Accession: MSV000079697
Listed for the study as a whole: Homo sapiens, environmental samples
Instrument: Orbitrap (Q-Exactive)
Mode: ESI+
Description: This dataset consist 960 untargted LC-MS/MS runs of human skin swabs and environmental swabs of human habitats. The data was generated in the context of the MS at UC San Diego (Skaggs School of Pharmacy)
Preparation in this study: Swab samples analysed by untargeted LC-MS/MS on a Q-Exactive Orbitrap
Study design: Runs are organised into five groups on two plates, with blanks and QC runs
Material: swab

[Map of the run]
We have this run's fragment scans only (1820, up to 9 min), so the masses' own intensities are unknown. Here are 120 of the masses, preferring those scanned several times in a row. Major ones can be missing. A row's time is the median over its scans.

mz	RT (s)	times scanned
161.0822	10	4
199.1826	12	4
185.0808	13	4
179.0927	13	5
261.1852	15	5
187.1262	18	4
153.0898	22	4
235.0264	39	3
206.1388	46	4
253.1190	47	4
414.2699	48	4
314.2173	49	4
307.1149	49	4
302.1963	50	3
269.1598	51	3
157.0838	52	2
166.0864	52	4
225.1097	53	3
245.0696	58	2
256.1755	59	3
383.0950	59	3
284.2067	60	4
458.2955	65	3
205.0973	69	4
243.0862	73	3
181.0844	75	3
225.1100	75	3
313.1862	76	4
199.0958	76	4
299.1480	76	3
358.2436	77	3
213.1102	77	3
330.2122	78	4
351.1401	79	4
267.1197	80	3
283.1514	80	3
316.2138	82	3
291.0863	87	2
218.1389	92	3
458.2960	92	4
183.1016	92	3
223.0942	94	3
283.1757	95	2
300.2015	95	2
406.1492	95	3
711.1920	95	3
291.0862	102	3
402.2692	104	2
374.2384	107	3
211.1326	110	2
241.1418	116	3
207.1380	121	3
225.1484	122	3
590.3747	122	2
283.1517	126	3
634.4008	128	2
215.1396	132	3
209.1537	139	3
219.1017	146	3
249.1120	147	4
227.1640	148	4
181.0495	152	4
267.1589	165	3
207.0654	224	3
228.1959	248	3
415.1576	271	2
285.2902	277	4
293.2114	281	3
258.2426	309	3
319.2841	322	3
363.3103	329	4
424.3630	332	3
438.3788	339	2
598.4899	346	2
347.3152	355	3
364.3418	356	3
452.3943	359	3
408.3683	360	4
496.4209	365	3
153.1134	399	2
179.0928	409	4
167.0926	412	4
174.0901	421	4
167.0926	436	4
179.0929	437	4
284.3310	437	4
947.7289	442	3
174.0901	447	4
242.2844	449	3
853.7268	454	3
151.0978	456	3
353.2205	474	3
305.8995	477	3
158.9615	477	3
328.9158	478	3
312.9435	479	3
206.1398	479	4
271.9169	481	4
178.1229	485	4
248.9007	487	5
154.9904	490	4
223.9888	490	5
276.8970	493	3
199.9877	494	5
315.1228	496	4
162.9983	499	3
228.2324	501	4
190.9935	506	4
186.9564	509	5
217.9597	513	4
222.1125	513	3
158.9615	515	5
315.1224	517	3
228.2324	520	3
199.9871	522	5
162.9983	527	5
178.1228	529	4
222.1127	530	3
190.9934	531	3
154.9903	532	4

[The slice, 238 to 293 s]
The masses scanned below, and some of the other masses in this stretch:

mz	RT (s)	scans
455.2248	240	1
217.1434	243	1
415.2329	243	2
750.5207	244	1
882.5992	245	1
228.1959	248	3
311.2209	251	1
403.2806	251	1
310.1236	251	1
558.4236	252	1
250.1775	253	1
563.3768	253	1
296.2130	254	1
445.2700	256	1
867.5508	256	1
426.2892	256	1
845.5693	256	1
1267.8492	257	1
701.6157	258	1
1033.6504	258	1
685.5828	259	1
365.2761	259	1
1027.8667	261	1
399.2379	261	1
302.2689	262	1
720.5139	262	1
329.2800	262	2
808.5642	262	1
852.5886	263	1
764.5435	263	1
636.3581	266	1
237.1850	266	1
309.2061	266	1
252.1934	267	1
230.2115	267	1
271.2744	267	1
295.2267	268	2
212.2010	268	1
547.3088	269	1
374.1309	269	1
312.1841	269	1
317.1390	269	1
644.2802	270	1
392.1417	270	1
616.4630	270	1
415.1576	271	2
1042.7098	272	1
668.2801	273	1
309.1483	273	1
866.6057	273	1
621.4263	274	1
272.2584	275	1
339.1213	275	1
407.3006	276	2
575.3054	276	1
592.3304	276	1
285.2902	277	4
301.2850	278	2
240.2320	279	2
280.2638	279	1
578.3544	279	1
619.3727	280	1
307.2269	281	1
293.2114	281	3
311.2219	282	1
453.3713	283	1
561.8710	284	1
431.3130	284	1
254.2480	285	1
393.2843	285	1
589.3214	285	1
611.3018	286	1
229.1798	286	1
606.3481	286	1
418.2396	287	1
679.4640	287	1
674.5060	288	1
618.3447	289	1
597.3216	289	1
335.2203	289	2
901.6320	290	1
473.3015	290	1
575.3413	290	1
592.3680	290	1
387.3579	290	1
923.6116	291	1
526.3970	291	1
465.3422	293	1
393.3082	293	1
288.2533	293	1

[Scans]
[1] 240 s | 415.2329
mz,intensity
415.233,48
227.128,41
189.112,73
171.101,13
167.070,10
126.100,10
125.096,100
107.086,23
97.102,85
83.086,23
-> Ion formula C21H35O8+; adduct and structure open. Estimated probability 0.94.
Assigned peaks:
415.233 = C21H35O8+ precursor
227.128 = C12H19O4+ (C9H16O4 lost)
189.112 = C9H17O4+
171.101 = C9H15O3+
167.070 = C9H11O3+
125.096 = C8H13O+
107.086 = C8H11+
97.102 = C7H13+
83.086 = C6H11+

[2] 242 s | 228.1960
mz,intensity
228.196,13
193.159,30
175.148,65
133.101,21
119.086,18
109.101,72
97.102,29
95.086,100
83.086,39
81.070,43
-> Ion formula C13H26NO2+; adduct and structure open. Estimated probability 1.00. Class: Fatty Acyls.
Assigned peaks:
228.196 = C13H26NO2+ precursor
193.159 = C13H21O+ (H2O + NH3 lost)
175.148 = C13H19+ (2 H2O + NH3 lost)
119.086 = C9H11+
109.101 = C8H13+ (C5H13NO2 lost)
97.102 = C7H13+ (C6H13NO2 lost)
95.086 = C7H11+ (C6H15NO2 lost)
83.086 = C6H11+ (C7H15NO2 lost)
81.070 = C6H9+ (C7H17NO2 lost)

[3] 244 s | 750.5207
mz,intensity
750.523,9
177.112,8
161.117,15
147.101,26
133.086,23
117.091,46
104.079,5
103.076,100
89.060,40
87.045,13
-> By mass alone: 117.091 C6H13O2+, 103.076 C5H11O2+, 89.060 C4H9O2+, 87.045 C4H7O2+.

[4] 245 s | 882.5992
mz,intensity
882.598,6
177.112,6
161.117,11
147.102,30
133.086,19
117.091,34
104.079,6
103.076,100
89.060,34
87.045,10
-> By mass alone: 117.091 C6H13O2+, 103.076 C5H11O2+, 89.060 C4H9O2+, 87.045 C4H7O2+.

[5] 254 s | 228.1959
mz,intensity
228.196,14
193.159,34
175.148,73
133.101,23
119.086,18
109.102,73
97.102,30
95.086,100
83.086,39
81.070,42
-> Ion formula C13H26NO2+; adduct and structure open. Estimated probability 1.00. Class: Fatty Acyls.
Assigned peaks:
228.196 = C13H26NO2+ precursor
193.159 = C13H21O+ (H2O + NH3 lost)
175.148 = C13H19+ (2 H2O + NH3 lost)
119.086 = C9H11+
109.102 = C8H13+ (C5H13NO2 lost)
97.102 = C7H13+ (C6H13NO2 lost)
95.086 = C7H11+ (C6H15NO2 lost)
83.086 = C6H11+ (C7H15NO2 lost)
81.070 = C6H9+ (C7H17NO2 lost)

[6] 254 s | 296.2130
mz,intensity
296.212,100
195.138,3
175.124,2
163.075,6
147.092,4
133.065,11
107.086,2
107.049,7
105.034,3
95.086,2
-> By mass alone: 147.092 C9H11N2+, 107.086 C8H11+, 95.086 C7H11+.

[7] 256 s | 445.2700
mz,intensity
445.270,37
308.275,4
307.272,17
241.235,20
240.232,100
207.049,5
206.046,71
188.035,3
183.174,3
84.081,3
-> [M+Na]+ of C20H42N2O5S; probably CCCCCCCCCCCC(=O)NCCC[N+](C)(C)CC(O)CS(=O)(=O)[O-] or a near isomer. Estimated probability 0.77. Class: Fatty Acyls.
Assigned peaks:
445.270 = C20H42N2NaO5S+ precursor
307.272 = C17H36N2NaO+ (C3H6O4S lost)
240.232 = C15H30NO+

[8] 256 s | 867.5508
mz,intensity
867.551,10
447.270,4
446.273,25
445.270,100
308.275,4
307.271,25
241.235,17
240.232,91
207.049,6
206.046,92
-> Appears at about the same time as scan 7, and the two masses fit one molecule, C20H42N2O5S, as [M+Na]+ there and [2M+Na]+ here. [2M+Na]+ of C20H42N2O5S; probably CCCCCCCCCCCC(=O)NCCC[N+](C)(C)CC(O)CS(=O)(=O)[O-] or a near isomer. Estimated probability 0.73. Class: Fatty Acyls. Another ion of the same compound would help confirm this.
Assigned peaks:
867.551 = C40H84N4NaO10S2+ precursor
240.232 = C15H30NO+

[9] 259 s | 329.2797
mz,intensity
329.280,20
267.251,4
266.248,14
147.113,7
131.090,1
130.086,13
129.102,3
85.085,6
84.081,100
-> [M+H]+ of Lauroyl Lysine (C18H36N2O3); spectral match. C(N)(CCCCNC(=O)CCCCCCCCCCC)C(=O)O Ambiguous: Lys-C12:0 fits too. Class: Organic acids and derivatives > Carboxylic acids and derivatives.
Assigned peaks:
329.280 = C18H37N2O3+ precursor
266.248 = C17H32NO+ (CH5NO2 lost)
147.113 = C6H15N2O2+ (C12H22O lost)
130.086 = C6H12NO2+ (C12H25NO lost)
129.102 = C6H13N2O+
84.081 = C5H10N+

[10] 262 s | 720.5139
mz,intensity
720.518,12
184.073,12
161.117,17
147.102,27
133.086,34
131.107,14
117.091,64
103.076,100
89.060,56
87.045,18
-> Tentative composition C34H74NO14+. This scan alone may not settle the call. Estimated probability 0.67.
Assigned peaks:
720.518 = C34H74NO14+ precursor
161.117 = C8H17O3+
147.102 = C7H15O3+
131.107 = C7H15O2+
117.091 = C6H13O2+
103.076 = C5H11O2+
89.060 = C4H9O2+
87.045 = C4H7O2+

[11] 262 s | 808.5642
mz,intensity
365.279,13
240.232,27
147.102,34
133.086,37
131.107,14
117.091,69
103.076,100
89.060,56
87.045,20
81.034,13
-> By mass alone: 147.102 C7H15O3+, 131.107 C7H15O2+, 117.091 C6H13O2+, 103.076 C5H11O2+, 89.060 C4H9O2+, 87.045 C4H7O2+, 81.034 C5H5O+.

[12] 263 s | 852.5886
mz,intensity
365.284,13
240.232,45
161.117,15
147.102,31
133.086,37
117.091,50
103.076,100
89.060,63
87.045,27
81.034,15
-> By mass alone: 161.117 C8H17O3+, 117.091 C6H13O2+, 103.076 C5H11O2+, 89.060 C4H9O2+, 87.045 C4H7O2+, 81.034 C5H5O+.

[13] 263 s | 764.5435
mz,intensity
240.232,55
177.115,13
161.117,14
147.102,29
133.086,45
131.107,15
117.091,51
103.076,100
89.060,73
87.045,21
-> By mass alone: 161.117 C8H17O3+, 131.107 C7H15O2+, 117.091 C6H13O2+, 103.076 C5H11O2+, 89.060 C4H9O2+, 87.045 C4H7O2+.

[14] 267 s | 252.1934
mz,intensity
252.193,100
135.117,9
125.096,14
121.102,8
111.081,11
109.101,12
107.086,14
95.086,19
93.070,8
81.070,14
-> Ion C13H27NNaO2+, likely [M+Na]+ of C13H27NO2; structure open. Estimated probability 0.93. Class: Fatty Acyls. Another ion of the same compound would help confirm this.
Assigned peaks:
252.193 = C13H27NNaO2+ precursor
135.117 = C10H15+
125.096 = C8H13O+
121.102 = C9H13+
111.081 = C7H11O+
109.101 = C8H13+
107.086 = C8H11+
95.086 = C7H11+
93.070 = C7H9+
81.070 = C6H9+

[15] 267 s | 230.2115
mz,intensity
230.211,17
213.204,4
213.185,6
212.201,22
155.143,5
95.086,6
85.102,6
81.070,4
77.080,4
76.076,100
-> Elutes with scan 14, and the two masses fit one molecule, C13H27NO2, as [M+Na]+ there and [M+H]+ here. [M+H]+ of C13H27NO2; best candidate, uncertain: N-(2-hydroxypropyl)decanamide, CCCCCCCCCC(=O)NCC(C)O. Estimated probability 0.52. Class: Fatty Acyls.
Assigned peaks:
230.211 = C13H28NO2+ precursor
213.185 = C13H25O2+ (NH3 lost)
212.201 = C13H26NO+ (H2O lost)
155.143 = C10H19O+ (C3H9NO lost)
95.086 = C7H11+
85.102 = C6H13+ (C7H15NO2 lost)
81.070 = C6H9+
76.076 = C3H10NO+ (C10H18O lost)
Candidates for C13H27NO2 [M+H]+, with the chance of each:
0.52 N-(2-hydroxypropyl)decanamide, CCCCCCCCCC(=O)NCC(C)O
0.48 other

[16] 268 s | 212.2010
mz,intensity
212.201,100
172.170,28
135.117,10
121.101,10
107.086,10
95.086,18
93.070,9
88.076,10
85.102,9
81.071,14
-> Ion formula C13H26NO+; adduct and structure open. Estimated probability 0.99.
Assigned peaks:
212.201 = C13H26NO+ precursor
172.170 = C10H22NO+ (C3H4 lost)
135.117 = C10H15+
107.086 = C8H11+
95.086 = C7H11+ (C6H15NO lost)
93.070 = C7H9+
88.076 = C4H10NO+ (C9H16 lost)
85.102 = C6H13+ (C7H13NO lost)
81.071 = C6H9+ (C7H17NO lost)

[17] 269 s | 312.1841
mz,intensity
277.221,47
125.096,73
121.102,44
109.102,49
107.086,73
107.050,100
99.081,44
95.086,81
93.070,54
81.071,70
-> Formula candidates: C13H30NO5S+, score 0.71. Top candidate: [M+H]+ of C13H29NO5S. Under C13H30NO5S+: fragments: 125.096 C8H13O+, 121.102 C9H13+, 109.102 C8H13+, 107.086 C8H11+, 107.050 C7H7O+, 99.081 C6H11O+, 95.086 C7H11+, 93.070 C7H9+, 81.071 C6H9+.

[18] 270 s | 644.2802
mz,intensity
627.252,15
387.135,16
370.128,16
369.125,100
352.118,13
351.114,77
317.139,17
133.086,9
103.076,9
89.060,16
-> By mass alone: 103.076 C5H11O2+, 89.060 C4H9O2+. Formula candidates: C36H42N3O6S+, score 0.10.

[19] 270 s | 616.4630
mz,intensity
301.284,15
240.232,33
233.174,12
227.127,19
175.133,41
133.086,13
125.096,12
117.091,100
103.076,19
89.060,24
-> Ion formula C30H66NO11+; adduct and structure open. Estimated probability 0.98. Class: Organooxygen compounds.
Assigned peaks:
240.232 = C15H30NO+
233.174 = C12H25O4+
227.127 = C12H19O4+
175.133 = C9H19O3+
125.096 = C8H13O+
117.091 = C6H13O2+
103.076 = C5H11O2+
89.060 = C4H9O2+

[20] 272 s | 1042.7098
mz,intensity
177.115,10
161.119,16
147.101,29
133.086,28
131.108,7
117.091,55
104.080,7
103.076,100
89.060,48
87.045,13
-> By mass alone: 117.091 C6H13O2+, 103.076 C5H11O2+, 89.060 C4H9O2+, 87.045 C4H7O2+.

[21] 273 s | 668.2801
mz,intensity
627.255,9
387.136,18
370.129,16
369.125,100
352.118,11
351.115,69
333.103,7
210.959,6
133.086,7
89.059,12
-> By mass alone: 89.059 C4H9O2+.

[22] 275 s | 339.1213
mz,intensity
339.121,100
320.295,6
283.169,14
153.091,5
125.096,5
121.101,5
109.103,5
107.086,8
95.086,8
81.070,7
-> By mass alone: 125.096 C8H13O+, 121.101 C9H13+, 107.086 C8H11+, 95.086 C7H11+, 81.070 C6H9+.

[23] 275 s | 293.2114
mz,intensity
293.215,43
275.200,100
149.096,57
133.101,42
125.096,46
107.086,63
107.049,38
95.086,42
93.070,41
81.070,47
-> Ion formula C18H29O3+; adduct and structure open. Estimated probability 1.00. Class: Fatty Acyls.
Assigned peaks:
275.200 = C18H27O2+ (H2O lost)
149.096 = C10H13O+ (C8H16O2 lost)
125.096 = C8H13O+ (C10H16O2 lost)
107.086 = C8H11+ (C10H18O3 lost)
107.049 = C7H7O+ (C11H22O2 lost)
95.086 = C7H11+ (C11H18O3 lost)
93.070 = C7H9+
81.070 = C6H9+

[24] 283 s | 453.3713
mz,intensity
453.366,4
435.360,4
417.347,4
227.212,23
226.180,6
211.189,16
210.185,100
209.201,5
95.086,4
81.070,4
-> Tentative composition C26H49N2O4+. Estimated probability 0.87.
Assigned peaks:
453.366 = C26H49N2O4+ precursor
435.360 = C26H47N2O3+ (H2O lost)
417.347 = C26H45N2O2+ (2 H2O lost)
227.212 = C13H27N2O+
226.180 = C13H24NO2+
210.185 = C13H24NO+
209.201 = C13H25N2+
95.086 = C7H11+
81.070 = C6H9+

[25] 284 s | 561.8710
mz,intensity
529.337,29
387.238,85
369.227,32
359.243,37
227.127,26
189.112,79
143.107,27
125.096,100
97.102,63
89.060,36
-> By mass alone: 143.107 C8H15O2+, 125.096 C8H13O+, 97.102 C7H13+, 89.060 C4H9O2+.

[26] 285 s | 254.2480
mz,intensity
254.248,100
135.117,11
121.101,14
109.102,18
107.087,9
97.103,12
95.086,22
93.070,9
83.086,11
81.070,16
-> Ion formula C16H32NO+; adduct and structure open. Another ion of the same compound would help confirm this.

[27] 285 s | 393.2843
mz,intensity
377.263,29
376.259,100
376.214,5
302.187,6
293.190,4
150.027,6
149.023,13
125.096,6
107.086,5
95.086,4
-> Tentative composition C21H37N4O3+. Estimated probability 0.64.
Assigned peaks:
376.259 = C21H34N3O3+ (NH3 lost)
149.023 = C8H5O3+
125.096 = C8H13O+
107.086 = C8H11+
Candidates for C21H33N3O3 [M+NH4]+, with the chance of each:
0.25 CC(C)(C)C(=O)Nc1cc(NC(=O)C(C)(C)C)cc(NC(=O)C(C)(C)C)c1
0.75 other

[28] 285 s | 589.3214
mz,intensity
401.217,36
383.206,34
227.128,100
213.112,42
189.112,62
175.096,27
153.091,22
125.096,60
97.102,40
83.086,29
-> Tentative composition C29H49O12+.
Assigned peaks:
401.217 = C20H33O8+ (C9H16O4 lost)
383.206 = C20H31O7+
227.128 = C12H19O4+
213.112 = C11H17O4+
189.112 = C9H17O4+
175.096 = C8H15O4+
153.091 = C9H13O2+
125.096 = C8H13O+
97.102 = C7H13+
83.086 = C6H11+

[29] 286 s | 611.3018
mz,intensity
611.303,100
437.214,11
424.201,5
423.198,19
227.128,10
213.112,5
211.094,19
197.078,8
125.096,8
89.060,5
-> Tentative composition C29H48NaO12+. Estimated probability 0.88.
Assigned peaks:
611.303 = C29H48NaO12+ precursor
437.214 = C21H34NaO8+ (C8H14O4 lost)
227.128 = C12H19O4+
213.112 = C11H17O4+
211.094 = C9H16NaO4+
197.078 = C8H14NaO4+
125.096 = C8H13O+
89.060 = C4H9O2+

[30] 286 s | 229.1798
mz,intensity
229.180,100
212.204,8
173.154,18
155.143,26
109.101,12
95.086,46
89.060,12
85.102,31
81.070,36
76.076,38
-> Likely the lipid MG 10:0 (C13H26O4, [M+H-H2O]+). Estimated probability 0.72.
Assigned peaks:
229.180 = C13H25O3+ precursor
173.154 = C10H21O2+ (C3H4O lost)
155.143 = C10H19O+ (C3H6O2 lost)
109.101 = C8H13+ (C5H12O3 lost)
95.086 = C7H11+ (C6H14O3 lost)
85.102 = C6H13+ (C7H12O3 lost)
81.070 = C6H9+ (C7H16O3 lost)

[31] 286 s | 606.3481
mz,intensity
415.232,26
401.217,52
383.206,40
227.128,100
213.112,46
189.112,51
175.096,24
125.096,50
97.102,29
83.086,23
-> Tentative composition C29H52NO12+.
Assigned peaks:
415.232 = C21H35O8+ (C8H17NO4 lost)
401.217 = C20H33O8+
383.206 = C20H31O7+
227.128 = C12H19O4+
213.112 = C11H17O4+
189.112 = C9H17O4+
175.096 = C8H15O4+
125.096 = C8H13O+
97.102 = C7H13+
83.086 = C6H11+

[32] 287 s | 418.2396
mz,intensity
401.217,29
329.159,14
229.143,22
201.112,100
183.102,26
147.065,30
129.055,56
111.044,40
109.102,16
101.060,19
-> By mass alone: 129.055 C6H9O3+, 111.044 C6H7O2+, 109.102 C8H13+, 101.060 C5H9O2+. Formula candidates: C18H37NNaO8+, score 0.17.

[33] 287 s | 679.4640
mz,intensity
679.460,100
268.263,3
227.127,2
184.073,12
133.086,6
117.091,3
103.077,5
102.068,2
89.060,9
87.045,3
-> By mass alone: 117.091 C6H13O2+, 89.060 C4H9O2+, 87.045 C4H7O2+.

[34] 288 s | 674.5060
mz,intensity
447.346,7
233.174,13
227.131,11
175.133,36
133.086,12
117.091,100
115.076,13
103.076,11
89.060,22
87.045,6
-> [M+NH4]+ of C33H68O12; best candidate, uncertain: PPG (11), CC(O)COC(C)COC(C)COC(C)COC(C)COC(C)COC(C)COC(C)COC(C)COC(C)COC(C)CO. Estimated probability 0.51.
Assigned peaks:
233.174 = C12H25O4+
227.131 = C15H17NO+•
175.133 = C9H19O3+
117.091 = C6H13O2+
115.076 = C6H11O2+
103.076 = C5H11O2+
89.060 = C4H9O2+
87.045 = C4H7O2+
Candidates for C33H68O12 [M+NH4]+, with the chance of each:
0.51 PPG (11), CC(O)COC(C)COC(C)COC(C)COC(C)COC(C)COC(C)COC(C)COC(C)COC(C)COC(C)CO
0.49 other

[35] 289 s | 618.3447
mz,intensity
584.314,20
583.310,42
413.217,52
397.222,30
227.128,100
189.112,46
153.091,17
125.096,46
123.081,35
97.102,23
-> Mass differences fit H2O + NH3 to 583.310. By mass alone: 125.096 C8H13O+, 123.081 C8H11O+, 97.102 C7H13+.

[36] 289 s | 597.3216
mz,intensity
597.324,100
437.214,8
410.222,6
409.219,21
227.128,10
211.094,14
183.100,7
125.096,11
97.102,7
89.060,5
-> Tentative composition C29H50NaO11+.
Assigned peaks:
597.324 = C29H50NaO11+ precursor
437.214 = C21H34NaO8+ (C8H16O3 lost)
409.219 = C20H34NaO7+ (C9H16O4 lost)
227.128 = C12H19O4+
211.094 = C9H16NaO4+
183.100 = C8H16NaO3+
125.096 = C8H13O+
97.102 = C7H13+
89.060 = C4H9O2+

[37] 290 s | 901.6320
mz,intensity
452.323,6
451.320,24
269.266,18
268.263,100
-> Tentative composition C44H93N4O10S2+. Another ion of the same compound would help confirm this. Estimated probability 0.72.
Assigned peaks:
268.263 = C17H34NO+

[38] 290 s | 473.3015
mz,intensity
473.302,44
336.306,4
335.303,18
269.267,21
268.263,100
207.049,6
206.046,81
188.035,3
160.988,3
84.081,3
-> Ion C22H46N2NaO5S+, likely [M+Na]+ of C22H46N2O5S; structure open. Estimated probability 0.73.
Assigned peaks:
473.302 = C22H46N2NaO5S+ precursor
335.303 = C19H40N2NaO+ (C3H6O4S lost)
268.263 = C17H34NO+
Candidates for C22H46N2O5S [M+Na]+, with the chance of each:
0.38 CCCCCCCCCCCCCC(=O)NCCC[N+](C)(C)CC(O)CS(=O)(=O)[O-]
0.62 other

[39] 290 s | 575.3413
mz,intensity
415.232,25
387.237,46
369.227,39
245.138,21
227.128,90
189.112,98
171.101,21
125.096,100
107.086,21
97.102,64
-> Tentative composition C29H51O11+.
Assigned peaks:
415.232 = C21H35O8+ (C8H16O3 lost)
387.237 = C20H35O7+ (C9H16O4 lost)
369.227 = C20H33O6+
245.138 = C12H21O5+
227.128 = C12H19O4+
189.112 = C9H17O4+
171.101 = C9H15O3+
125.096 = C8H13O+
107.086 = C8H11+
97.102 = C7H13+

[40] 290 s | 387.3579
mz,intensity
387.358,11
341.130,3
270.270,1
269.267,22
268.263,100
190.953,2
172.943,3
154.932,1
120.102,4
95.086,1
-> [M]+ of C22H47N2O3; probably CCCCCCCCCCCCCC(=O)NCCC[N+](C)(C)CC(O)CO or a near isomer. Estimated probability 0.79. Class: Fatty Acyls.
Assigned peaks:
387.358 = C22H47N2O3+ precursor
268.263 = C17H34NO+ (C5H13NO2 lost)

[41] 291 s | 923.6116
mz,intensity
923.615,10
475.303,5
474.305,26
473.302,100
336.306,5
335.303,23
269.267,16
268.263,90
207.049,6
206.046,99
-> Appears at about the same time as scan 38, and together they fit one molecule, C22H46N2O5S, as [M+Na]+ there and [2M+Na]+ here. So this ion is probably C44H92N4NaO10S2+.
Assigned peaks:
923.615 = C44H92N4NaO10S2+ precursor
268.263 = C17H34NO+

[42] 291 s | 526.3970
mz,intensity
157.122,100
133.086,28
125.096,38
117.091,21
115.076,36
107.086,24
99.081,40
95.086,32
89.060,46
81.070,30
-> Tentative composition C26H56NO9+. Another ion of the same compound would help confirm this. Estimated probability 0.72.
Assigned peaks:
157.122 = C9H17O2+
125.096 = C8H13O+
117.091 = C6H13O2+
115.076 = C6H11O2+
107.086 = C8H11+
99.081 = C6H11O+
95.086 = C7H11+
89.060 = C4H9O2+
81.070 = C6H9+

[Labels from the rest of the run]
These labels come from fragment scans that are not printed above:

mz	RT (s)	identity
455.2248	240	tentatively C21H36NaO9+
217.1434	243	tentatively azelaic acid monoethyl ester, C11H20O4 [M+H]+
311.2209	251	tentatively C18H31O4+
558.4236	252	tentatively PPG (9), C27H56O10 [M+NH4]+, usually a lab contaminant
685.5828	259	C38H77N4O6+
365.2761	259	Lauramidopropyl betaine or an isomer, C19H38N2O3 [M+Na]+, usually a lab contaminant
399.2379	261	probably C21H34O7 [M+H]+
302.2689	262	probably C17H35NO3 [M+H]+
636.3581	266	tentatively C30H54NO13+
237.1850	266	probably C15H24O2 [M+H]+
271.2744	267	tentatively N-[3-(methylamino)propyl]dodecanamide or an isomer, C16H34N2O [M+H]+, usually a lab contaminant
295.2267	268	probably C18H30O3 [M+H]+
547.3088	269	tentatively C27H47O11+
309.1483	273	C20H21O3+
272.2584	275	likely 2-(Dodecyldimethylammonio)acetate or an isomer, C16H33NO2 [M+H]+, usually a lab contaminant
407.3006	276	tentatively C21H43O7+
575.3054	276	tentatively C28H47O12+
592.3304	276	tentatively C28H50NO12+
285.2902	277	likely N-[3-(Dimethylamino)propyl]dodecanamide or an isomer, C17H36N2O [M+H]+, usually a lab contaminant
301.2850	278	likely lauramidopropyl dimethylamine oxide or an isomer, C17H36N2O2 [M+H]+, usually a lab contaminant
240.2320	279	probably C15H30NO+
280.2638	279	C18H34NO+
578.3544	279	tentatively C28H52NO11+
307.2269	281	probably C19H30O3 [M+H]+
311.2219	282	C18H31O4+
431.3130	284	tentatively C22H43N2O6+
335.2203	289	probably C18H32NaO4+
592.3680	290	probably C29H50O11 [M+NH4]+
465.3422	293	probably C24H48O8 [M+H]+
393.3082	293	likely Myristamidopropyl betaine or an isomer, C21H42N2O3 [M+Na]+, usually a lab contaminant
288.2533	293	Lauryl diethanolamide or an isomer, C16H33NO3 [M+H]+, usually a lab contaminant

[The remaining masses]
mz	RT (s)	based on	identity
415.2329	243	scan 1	C21H35O8+
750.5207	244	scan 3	unknown
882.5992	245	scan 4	unknown
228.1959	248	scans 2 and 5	C13H26NO2+
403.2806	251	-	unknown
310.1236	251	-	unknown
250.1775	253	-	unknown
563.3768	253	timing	probably [M+Na]+ of the molecule that gives 558.4236 (tentatively PPG (9)), usually a lab contaminant
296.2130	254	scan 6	unknown
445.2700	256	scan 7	likely CCCCCCCCCCCC(=O)NCCC[N+](C)(C)CC(O)CS(=O)(=O)[O-] or an isomer, C20H42N2O5S [M+Na]+, usually a lab contaminant
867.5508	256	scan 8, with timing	probably [2M+Na]+ of the molecule that gives 445.2700 (C20H42N2O5S), usually a lab contaminant
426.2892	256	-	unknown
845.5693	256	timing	probably [2M+H]+ of the molecule that gives 445.2700 (C20H42N2O5S), usually a lab contaminant
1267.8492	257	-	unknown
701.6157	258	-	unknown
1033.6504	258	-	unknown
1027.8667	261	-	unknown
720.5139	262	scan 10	tentatively C34H74NO14+
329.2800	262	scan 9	putatively Lauroyl Lysine or an isomer, C18H36N2O3 [M+H]+
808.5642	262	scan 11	unknown
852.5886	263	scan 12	unknown
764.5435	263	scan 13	unknown
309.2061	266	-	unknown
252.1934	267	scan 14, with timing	probably [M+Na]+ of the molecule that gives 230.2115 (tentatively N-(2-hydroxypropyl)decanamide)
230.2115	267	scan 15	tentatively N-(2-hydroxypropyl)decanamide, C13H27NO2 [M+H]+
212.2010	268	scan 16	C13H26NO+
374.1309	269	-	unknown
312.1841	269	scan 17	unknown
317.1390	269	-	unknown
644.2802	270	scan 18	unknown
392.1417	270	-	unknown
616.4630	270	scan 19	C30H66NO11+
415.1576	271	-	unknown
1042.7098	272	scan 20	unknown
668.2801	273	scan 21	unknown
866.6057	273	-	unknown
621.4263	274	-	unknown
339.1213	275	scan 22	unknown
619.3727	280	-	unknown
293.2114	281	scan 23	C18H29O3+
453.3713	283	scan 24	tentatively C26H49N2O4+
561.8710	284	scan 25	unknown
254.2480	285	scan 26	probably C16H32NO+
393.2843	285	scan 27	tentatively C21H37N4O3+
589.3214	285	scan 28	tentatively C29H49O12+
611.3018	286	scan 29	tentatively C29H48NaO12+
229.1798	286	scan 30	likely MG 10:0, C13H26O4 [M+H-H2O]+
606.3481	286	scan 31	tentatively C29H52NO12+
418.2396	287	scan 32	unknown
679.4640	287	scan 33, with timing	probably [M+Na]+ of the molecule that gives 674.5060 (tentatively PPG (11)), usually a lab contaminant
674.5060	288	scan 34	tentatively PPG (11), C33H68O12 [M+NH4]+, usually a lab contaminant
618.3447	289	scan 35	unknown
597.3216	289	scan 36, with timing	probably [M+Na]+ of the molecule that gives 592.3680 (C29H50O11)
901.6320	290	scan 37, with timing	probably [2M+H]+ of the molecule that gives 473.3015 (C22H46N2O5S)
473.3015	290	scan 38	probably C22H46N2O5S [M+Na]+
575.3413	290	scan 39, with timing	probably [M+H]+ of the molecule that gives 592.3680 (C29H50O11)
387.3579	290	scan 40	likely CCCCCCCCCCCCCC(=O)NCCC[N+](C)(C)CC(O)CO or an isomer, C22H47N2O3 [M]+, usually a lab contaminant
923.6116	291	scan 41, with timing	probably [2M+Na]+ of the molecule that gives 473.3015 (C22H46N2O5S)
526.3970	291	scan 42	tentatively C26H56NO9+

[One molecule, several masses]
- At 252 s, 2 masses probably come from one molecule, tentatively PPG (9) (C27H56O10), usually a lab contaminant: 558.4236 [M+NH4]+ and 563.3768 [M+Na]+.
- At 256 s, 3 masses probably come from one molecule, likely CCCCCCCCCCCC(=O)NCCC[N+](C)(C)CC(O)CS(=O)(=O)[O-] or an isomer (C20H42N2O5S), usually a lab contaminant: 445.2700 [M+Na]+, 845.5693 [2M+H]+ and 867.5508 [2M+Na]+.
- At 267 s, 2 masses probably come from one molecule, tentatively N-(2-hydroxypropyl)decanamide (C13H27NO2): 230.2115 [M+H]+ and 252.1934 [M+Na]+.
- At 288 s, 2 masses probably come from one molecule, tentatively PPG (11) (C33H68O12), usually a lab contaminant: 674.5060 [M+NH4]+ and 679.4640 [M+Na]+.
- At 290 s, 3 masses probably come from one molecule, C22H46N2O5S: 473.3015 [M+Na]+, 901.6320 [2M+H]+ and 923.6116 [2M+Na]+.
- At 290 s, 3 masses probably come from one molecule, C29H50O11: 592.3680 [M+NH4]+, 575.3413 [M+H]+ and 597.3216 [M+Na]+.